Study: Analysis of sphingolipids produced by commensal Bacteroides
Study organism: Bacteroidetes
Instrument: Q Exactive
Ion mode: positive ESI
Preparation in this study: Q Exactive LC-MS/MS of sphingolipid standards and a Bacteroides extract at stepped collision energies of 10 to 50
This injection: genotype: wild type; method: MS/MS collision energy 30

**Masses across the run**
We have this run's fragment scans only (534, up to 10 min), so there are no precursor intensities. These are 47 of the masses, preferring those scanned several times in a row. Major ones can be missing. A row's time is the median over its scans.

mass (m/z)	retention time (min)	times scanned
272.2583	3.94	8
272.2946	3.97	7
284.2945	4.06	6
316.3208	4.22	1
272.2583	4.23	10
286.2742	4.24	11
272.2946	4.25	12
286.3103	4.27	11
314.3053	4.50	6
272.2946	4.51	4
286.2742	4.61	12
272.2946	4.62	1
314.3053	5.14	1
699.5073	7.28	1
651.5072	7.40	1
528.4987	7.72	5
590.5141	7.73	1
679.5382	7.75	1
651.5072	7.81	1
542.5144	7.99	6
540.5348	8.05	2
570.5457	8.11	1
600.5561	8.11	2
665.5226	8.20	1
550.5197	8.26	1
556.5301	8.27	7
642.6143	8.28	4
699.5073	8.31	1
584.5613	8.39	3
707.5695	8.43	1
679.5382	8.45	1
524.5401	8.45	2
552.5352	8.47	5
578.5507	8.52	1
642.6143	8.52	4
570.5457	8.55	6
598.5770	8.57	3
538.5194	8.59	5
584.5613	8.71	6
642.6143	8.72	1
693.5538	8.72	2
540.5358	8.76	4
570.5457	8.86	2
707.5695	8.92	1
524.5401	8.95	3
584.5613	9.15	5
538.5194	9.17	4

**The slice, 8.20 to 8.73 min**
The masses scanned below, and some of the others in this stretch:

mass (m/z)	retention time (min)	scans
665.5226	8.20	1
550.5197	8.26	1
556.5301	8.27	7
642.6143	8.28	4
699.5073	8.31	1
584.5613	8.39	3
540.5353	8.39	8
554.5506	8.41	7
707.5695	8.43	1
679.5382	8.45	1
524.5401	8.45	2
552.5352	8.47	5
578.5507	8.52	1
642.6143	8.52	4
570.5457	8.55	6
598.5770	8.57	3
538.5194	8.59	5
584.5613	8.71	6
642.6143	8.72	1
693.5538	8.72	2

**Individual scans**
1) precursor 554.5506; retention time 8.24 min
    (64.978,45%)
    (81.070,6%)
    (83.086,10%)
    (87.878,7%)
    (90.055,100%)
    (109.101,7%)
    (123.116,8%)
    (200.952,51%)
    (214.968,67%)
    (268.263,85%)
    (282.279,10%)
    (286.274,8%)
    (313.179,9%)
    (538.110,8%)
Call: Tentative composition C35H72NO3+. Estimated probability 0.64.
Assigned peaks: 286.274 = C17H36NO2+; 282.279 = C18H36NO+; 268.263 = C17H34NO+; 123.116 = C9H15+; 109.101 = C8H13+; 90.055 = C3H8NO2+; 83.086 = C6H11+; 81.070 = C6H9+

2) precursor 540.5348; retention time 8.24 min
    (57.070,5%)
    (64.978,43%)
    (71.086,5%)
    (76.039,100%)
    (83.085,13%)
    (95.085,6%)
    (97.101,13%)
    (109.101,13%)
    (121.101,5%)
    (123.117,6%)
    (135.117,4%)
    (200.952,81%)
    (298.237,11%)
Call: Fragments with one fitting formula: 123.117 C9H15+, 109.101 C8H13+, 97.101 C7H13+, 95.085 C7H11+, 83.085 C6H11+, 76.039 C2H6NO2+, 57.070 C4H9+.

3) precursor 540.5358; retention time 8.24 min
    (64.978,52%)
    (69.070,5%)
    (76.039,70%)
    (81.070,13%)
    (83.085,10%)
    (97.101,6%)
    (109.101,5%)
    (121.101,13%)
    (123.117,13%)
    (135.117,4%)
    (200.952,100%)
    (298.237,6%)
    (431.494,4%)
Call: Fragments with one fitting formula: 123.117 C9H15+, 121.101 C9H13+, 97.101 C7H13+, 83.085 C6H11+, 81.070 C6H9+, 76.039 C2H6NO2+, 69.070 C5H9+.

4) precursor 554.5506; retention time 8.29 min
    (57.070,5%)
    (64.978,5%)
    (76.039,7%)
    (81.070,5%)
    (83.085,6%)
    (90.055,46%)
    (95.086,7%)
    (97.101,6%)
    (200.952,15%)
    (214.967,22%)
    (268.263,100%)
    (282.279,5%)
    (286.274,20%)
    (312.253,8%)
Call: Fragments with one fitting formula: 97.101 C7H13+, 95.086 C7H11+, 90.055 C3H8NO2+, 83.085 C6H11+, 76.039 C2H6NO2+, 57.070 C4H9+. Ranked ion formulas (unconfirmed): C35H72NO3+ 0.48.

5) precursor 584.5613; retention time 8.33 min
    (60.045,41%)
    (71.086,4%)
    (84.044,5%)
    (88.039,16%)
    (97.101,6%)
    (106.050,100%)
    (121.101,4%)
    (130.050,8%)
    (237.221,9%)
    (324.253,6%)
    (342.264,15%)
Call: Likely the lipid Cer 36:0;O3 (C36H73NO4, [M+H]+). A better scan would help confirm this. Estimated probability 0.73.
Assigned peaks: 237.221 = C16H29O+; 130.050 = C5H8NO3+; 121.101 = C9H13+; 106.050 = C3H8NO3+; 97.101 = C7H13+; 88.039 = C3H6NO2+; 84.044 = C4H6NO+; 71.086 = C5H11+; 60.045 = C2H6NO+

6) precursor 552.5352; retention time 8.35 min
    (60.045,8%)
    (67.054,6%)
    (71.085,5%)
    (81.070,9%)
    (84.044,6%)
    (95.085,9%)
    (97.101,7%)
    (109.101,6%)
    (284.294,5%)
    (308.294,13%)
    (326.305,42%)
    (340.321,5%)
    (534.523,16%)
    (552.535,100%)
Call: The ion is C35H70NO3+. Estimated probability 1.00.
Assigned peaks: 552.535 = C35H70NO3+ precursor; 534.523 = C35H68NO2+ (loss of H2O); 340.321 = C21H42NO2+; 326.305 = C20H40NO2+; 308.294 = C20H38NO+; 284.294 = C18H38NO+; 109.101 = C8H13+; 97.101 = C7H13+; 95.085 = C7H11+; 84.044 = C4H6NO+; 81.070 = C6H9+; 71.085 = C5H11+; 67.054 = C5H7+; 60.045 = C2H6NO+

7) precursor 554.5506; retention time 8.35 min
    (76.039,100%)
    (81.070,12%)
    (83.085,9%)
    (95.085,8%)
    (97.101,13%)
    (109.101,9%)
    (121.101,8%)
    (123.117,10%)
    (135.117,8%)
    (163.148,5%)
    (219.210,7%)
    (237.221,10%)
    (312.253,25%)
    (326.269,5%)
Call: Ranked ion formulas (unconfirmed): C35H72NO3+ 0.76. The first would be C35H71NO3 as [M+H]+. Under C35H72NO3+: assigned ions: 237.221 C16H29O+, 219.210 C16H27+, 163.148 C12H19+, 135.117 C10H15+, 123.117 C9H15+, 121.101 C9H13+, 109.101 C8H13+, 97.101 C7H13+, 95.085 C7H11+, 83.085 C6H11+, 81.070 C6H9+, 76.039 C2H6NO2+.

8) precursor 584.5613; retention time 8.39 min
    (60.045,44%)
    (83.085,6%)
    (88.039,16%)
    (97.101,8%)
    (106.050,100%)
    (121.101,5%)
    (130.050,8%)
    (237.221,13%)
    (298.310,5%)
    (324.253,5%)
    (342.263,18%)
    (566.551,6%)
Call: Ion C36H74NO4+, likely [M+H]+ of C36H73NO4; structure open. A better scan would help confirm this. Estimated probability 0.92.
Assigned peaks: 566.551 = C36H72NO3+ (loss of H2O); 298.310 = C19H40NO+; 237.221 = C16H29O+; 130.050 = C5H8NO3+; 121.101 = C9H13+; 106.050 = C3H8NO3+; 97.101 = C7H13+; 88.039 = C3H6NO2+; 83.085 = C6H11+; 60.045 = C2H6NO+

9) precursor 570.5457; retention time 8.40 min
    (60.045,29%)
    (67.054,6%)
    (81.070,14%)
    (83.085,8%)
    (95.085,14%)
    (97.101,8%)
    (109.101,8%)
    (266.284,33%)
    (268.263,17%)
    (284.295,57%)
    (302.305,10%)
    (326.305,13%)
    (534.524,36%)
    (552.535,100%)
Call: Ion C35H72NO4+, likely [M+H]+ of C35H71NO4; structure open. Estimated probability 0.98.
Assigned peaks: 552.535 = C35H70NO3+ (loss of H2O); 534.524 = C35H68NO2+ (loss of 2 H2O); 326.305 = C20H40NO2+; 302.305 = C18H40NO2+; 284.295 = C18H38NO+; 268.263 = C17H34NO+; 266.284 = C18H36N+; 109.101 = C8H13+; 97.101 = C7H13+; 95.085 = C7H11+; 83.085 = C6H11+; 81.070 = C6H9+; 67.054 = C5H7+; 60.045 = C2H6NO+

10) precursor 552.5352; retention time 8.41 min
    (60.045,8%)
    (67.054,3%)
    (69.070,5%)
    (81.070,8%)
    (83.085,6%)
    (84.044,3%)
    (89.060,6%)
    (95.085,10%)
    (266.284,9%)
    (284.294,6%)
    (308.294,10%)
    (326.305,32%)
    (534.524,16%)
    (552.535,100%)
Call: Elutes with scan 9, and the two masses fit one molecule, C35H71NO4, as [M+H]+ there and [M+H-H2O]+ here. So this ion is probably C35H70NO3+.
Assigned peaks: 552.535 = C35H70NO3+ precursor; 534.524 = C35H68NO2+ (loss of H2O); 326.305 = C20H40NO2+; 308.294 = C20H38NO+; 284.294 = C18H38NO+; 266.284 = C18H36N+; 95.085 = C7H11+; 84.044 = C4H6NO+; 83.085 = C6H11+; 81.070 = C6H9+; 69.070 = C5H9+; 67.054 = C5H7+; 60.045 = C2H6NO+

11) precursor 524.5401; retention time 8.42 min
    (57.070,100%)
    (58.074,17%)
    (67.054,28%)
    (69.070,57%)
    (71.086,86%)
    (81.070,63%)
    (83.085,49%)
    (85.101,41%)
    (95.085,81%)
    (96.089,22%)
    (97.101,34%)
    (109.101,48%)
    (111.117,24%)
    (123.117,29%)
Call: The ion is C34H70NO2+. Estimated probability 0.97.
Assigned peaks: 123.117 = C9H15+; 111.117 = C8H15+; 109.101 = C8H13+; 97.101 = C7H13+; 95.085 = C7H11+; 85.101 = C6H13+; 83.085 = C6H11+; 81.070 = C6H9+; 71.086 = C5H11+; 69.070 = C5H9+; 67.054 = C5H7+; 57.070 = C4H9+

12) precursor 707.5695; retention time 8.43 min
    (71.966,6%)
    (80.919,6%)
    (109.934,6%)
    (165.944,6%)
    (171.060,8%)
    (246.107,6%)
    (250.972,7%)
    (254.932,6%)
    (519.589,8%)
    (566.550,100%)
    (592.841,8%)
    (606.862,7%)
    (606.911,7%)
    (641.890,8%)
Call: Likely the lipid PE-Cer 36:0;O3 (C38H79N2O7P, [M+H]+). Estimated probability 0.73.
Assigned peaks: 566.550 = C36H72NO3+

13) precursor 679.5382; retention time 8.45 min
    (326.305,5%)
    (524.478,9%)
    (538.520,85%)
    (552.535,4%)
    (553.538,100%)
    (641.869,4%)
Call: Tentative composition C36H76N2O7P+.

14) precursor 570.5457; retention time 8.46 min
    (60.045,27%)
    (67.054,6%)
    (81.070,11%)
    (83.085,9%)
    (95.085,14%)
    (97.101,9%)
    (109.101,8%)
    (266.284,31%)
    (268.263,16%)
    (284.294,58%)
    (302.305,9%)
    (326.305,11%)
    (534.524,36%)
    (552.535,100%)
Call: Ion C35H72NO4+, likely [M+H]+ of C35H71NO4; structure open. Estimated probability 0.98.
Assigned peaks: 552.535 = C35H70NO3+ (loss of H2O); 534.524 = C35H68NO2+ (loss of 2 H2O); 326.305 = C20H40NO2+; 302.305 = C18H40NO2+; 284.294 = C18H38NO+; 268.263 = C17H34NO+; 266.284 = C18H36N+; 109.101 = C8H13+; 97.101 = C7H13+; 95.085 = C7H11+; 83.085 = C6H11+; 81.070 = C6H9+; 67.054 = C5H7+; 60.045 = C2H6NO+

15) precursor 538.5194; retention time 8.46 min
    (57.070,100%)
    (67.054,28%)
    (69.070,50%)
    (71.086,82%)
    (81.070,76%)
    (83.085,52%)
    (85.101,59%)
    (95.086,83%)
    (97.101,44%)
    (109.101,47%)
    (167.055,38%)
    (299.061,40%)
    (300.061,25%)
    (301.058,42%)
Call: The ion is C34H68NO3+. Estimated probability 0.99.
Assigned peaks: 109.101 = C8H13+; 97.101 = C7H13+; 95.086 = C7H11+; 85.101 = C6H13+; 83.085 = C6H11+; 81.070 = C6H9+; 71.086 = C5H11+; 69.070 = C5H9+; 67.054 = C5H7+; 57.070 = C4H9+

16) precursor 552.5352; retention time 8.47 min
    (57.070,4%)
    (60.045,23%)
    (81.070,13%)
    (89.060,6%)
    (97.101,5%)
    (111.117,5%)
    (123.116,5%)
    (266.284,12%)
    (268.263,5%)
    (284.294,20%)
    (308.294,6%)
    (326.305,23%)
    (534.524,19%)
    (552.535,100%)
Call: Appears at about the same time as scan 9, and the two masses fit one molecule, C35H71NO4, as [M+H]+ there and [M+H-H2O]+ here. So this ion is probably C35H70NO3+.
Assigned peaks: 552.535 = C35H70NO3+ precursor; 534.524 = C35H68NO2+ (loss of H2O); 326.305 = C20H40NO2+; 308.294 = C20H38NO+; 284.294 = C18H38NO+; 268.263 = C17H34NO+; 266.284 = C18H36N+; 123.116 = C9H15+; 111.117 = C8H15+; 97.101 = C7H13+; 81.070 = C6H9+; 60.045 = C2H6NO+; 57.070 = C4H9+

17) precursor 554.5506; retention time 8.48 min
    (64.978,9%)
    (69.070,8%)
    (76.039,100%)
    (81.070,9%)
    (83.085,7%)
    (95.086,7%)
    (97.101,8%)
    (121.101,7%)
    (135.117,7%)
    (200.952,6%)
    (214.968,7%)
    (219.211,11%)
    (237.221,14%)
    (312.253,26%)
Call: Ion C35H72NO3+, likely [M+H]+ of C35H71NO3; structure open. A better scan would help confirm this. Estimated probability 0.81.
Assigned peaks: 237.221 = C16H29O+; 219.211 = C16H27+; 135.117 = C10H15+; 121.101 = C9H13+; 97.101 = C7H13+; 95.086 = C7H11+; 83.085 = C6H11+; 81.070 = C6H9+; 76.039 = C2H6NO2+; 69.070 = C5H9+

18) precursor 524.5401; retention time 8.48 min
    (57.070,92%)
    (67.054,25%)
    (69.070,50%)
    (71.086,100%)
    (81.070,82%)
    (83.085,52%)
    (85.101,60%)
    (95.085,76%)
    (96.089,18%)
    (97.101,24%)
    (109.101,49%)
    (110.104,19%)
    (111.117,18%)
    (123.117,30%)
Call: The ion is C34H70NO2+. Estimated probability 0.97.
Assigned peaks: 123.117 = C9H15+; 111.117 = C8H15+; 109.101 = C8H13+; 97.101 = C7H13+; 95.085 = C7H11+; 85.101 = C6H13+; 83.085 = C6H11+; 81.070 = C6H9+; 71.086 = C5H11+; 69.070 = C5H9+; 67.054 = C5H7+; 57.070 = C4H9+

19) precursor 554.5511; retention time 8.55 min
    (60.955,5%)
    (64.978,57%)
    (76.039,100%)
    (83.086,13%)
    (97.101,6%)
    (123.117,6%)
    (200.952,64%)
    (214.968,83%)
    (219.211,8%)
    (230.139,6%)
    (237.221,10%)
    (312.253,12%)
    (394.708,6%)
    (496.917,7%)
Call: The ion is C35H72NO3+. A better scan would help confirm this. Some main peaks are unassigned, so the spectrum may be mixed.

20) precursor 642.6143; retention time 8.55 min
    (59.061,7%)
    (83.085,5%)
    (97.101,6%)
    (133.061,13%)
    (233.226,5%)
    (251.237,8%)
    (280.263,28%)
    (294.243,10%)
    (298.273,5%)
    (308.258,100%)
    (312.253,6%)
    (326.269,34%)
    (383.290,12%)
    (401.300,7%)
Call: Fragments with one fitting formula: 97.101 C7H13+, 83.085 C6H11+, 59.061 C2H7N2+.

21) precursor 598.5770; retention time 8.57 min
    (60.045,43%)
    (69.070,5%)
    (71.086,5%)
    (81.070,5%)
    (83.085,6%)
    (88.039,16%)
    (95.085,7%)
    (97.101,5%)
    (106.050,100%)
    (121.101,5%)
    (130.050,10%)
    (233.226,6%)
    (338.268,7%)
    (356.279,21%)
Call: Ranked ion formulas (unconfirmed): C37H76NO4+ 0.79. Under C37H76NO4+: fragment formulas: 233.226 C17H29+, 121.101 C9H13+, 97.101 C7H13+, 95.085 C7H11+, 83.085 C6H11+, 81.070 C6H9+, 71.086 C5H11+, 69.070 C5H9+.

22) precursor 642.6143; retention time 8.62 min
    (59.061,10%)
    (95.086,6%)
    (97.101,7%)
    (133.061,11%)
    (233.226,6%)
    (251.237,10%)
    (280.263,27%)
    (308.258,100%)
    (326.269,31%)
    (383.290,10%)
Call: Fragments with one fitting formula: 97.101 C7H13+, 95.086 C7H11+, 59.061 C2H7N2+.

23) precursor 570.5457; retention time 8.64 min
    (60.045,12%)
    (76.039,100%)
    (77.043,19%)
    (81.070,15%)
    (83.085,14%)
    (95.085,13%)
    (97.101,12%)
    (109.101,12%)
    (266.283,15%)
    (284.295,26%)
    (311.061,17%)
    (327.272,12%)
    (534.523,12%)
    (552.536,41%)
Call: Tentatively the lipid Cer 35:0;O3 (C35H71NO4, [M+H]+). Estimated probability 0.57.
Assigned peaks: 552.536 = C35H70NO3+ (loss of H2O); 534.523 = C35H68NO2+ (loss of 2 H2O); 284.295 = C18H38NO+; 266.283 = C18H36N+; 109.101 = C8H13+; 97.101 = C7H13+; 95.085 = C7H11+; 83.085 = C6H11+; 81.070 = C6H9+; 76.039 = C2H6NO2+; 60.045 = C2H6NO+

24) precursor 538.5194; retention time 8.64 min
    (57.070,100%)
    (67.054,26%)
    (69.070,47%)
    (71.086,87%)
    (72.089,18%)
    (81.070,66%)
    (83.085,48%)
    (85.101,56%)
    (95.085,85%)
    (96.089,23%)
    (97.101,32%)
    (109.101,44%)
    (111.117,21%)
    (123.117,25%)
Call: The ion is C34H68NO3+. Estimated probability 0.99.
Assigned peaks: 123.117 = C9H15+; 111.117 = C8H15+; 109.101 = C8H13+; 97.101 = C7H13+; 95.085 = C7H11+; 85.101 = C6H13+; 83.085 = C6H11+; 81.070 = C6H9+; 71.086 = C5H11+; 69.070 = C5H9+; 67.054 = C5H7+; 57.070 = C4H9+

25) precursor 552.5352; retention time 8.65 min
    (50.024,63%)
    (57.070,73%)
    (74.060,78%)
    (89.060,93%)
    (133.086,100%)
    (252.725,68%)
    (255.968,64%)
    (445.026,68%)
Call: Elutes with scan 23, and together they fit one molecule, C35H71NO4, as [M+H]+ there and [M+H-H2O]+ here. That would make the ion C35H70NO3+.
Assigned peaks: 57.070 = C4H9+

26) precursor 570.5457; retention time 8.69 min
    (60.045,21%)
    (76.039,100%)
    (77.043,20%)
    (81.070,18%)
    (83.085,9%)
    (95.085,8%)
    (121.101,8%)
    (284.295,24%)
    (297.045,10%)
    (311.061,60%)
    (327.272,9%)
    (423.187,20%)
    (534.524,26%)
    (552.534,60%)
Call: Tentatively the lipid Cer 35:0;O3 (C35H71NO4, [M+H]+). Estimated probability 0.58.
Assigned peaks: 552.534 = C35H70NO3+ (loss of H2O); 534.524 = C35H68NO2+ (loss of 2 H2O); 284.295 = C18H38NO+; 121.101 = C9H13+; 95.085 = C7H11+; 83.085 = C6H11+; 81.070 = C6H9+; 76.039 = C2H6NO2+; 60.045 = C2H6NO+

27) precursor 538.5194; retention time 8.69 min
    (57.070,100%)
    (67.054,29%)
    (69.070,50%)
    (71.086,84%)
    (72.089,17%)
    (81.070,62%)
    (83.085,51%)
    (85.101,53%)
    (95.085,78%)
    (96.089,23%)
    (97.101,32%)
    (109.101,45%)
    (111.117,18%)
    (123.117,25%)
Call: The ion is C34H68NO3+. Estimated probability 0.99.
Assigned peaks: 123.117 = C9H15+; 111.117 = C8H15+; 109.101 = C8H13+; 97.101 = C7H13+; 95.085 = C7H11+; 85.101 = C6H13+; 83.085 = C6H11+; 81.070 = C6H9+; 71.086 = C5H11+; 69.070 = C5H9+; 67.054 = C5H7+; 57.070 = C4H9+

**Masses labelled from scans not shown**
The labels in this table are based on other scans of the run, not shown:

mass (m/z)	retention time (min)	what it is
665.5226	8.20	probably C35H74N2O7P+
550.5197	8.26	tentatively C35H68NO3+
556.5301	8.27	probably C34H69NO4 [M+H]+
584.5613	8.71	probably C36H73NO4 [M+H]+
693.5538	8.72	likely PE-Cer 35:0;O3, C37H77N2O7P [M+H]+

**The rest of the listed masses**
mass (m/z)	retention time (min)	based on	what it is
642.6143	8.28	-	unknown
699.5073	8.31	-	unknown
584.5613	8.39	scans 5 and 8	likely Cer 36:0;O3, C36H73NO4 [M+H]+
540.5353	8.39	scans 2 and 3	unknown
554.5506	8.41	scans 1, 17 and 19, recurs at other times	probably C35H71NO3 [M+H]+ (perhaps background, or a peak's tail)
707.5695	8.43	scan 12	likely PE-Cer 36:0;O3, C38H79N2O7P [M+H]+
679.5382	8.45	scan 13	tentatively C36H76N2O7P+
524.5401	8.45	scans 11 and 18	C34H70NO2+
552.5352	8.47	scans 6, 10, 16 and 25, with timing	probably [M+H-H2O]+ of the molecule that gives 570.5457 (tentatively Cer 35:0;O3)
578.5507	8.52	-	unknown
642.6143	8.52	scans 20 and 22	unknown
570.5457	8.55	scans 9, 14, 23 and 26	tentatively Cer 35:0;O3, C35H71NO4 [M+H]+
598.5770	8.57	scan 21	unknown
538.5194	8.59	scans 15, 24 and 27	C34H68NO3+
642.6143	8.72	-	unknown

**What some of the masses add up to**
- At 8.55 min, 2 masses probably come from one molecule, tentatively Cer 35:0;O3 (C35H71NO4): 570.5457 [M+H]+ and 552.5352 [M+H-H2O]+.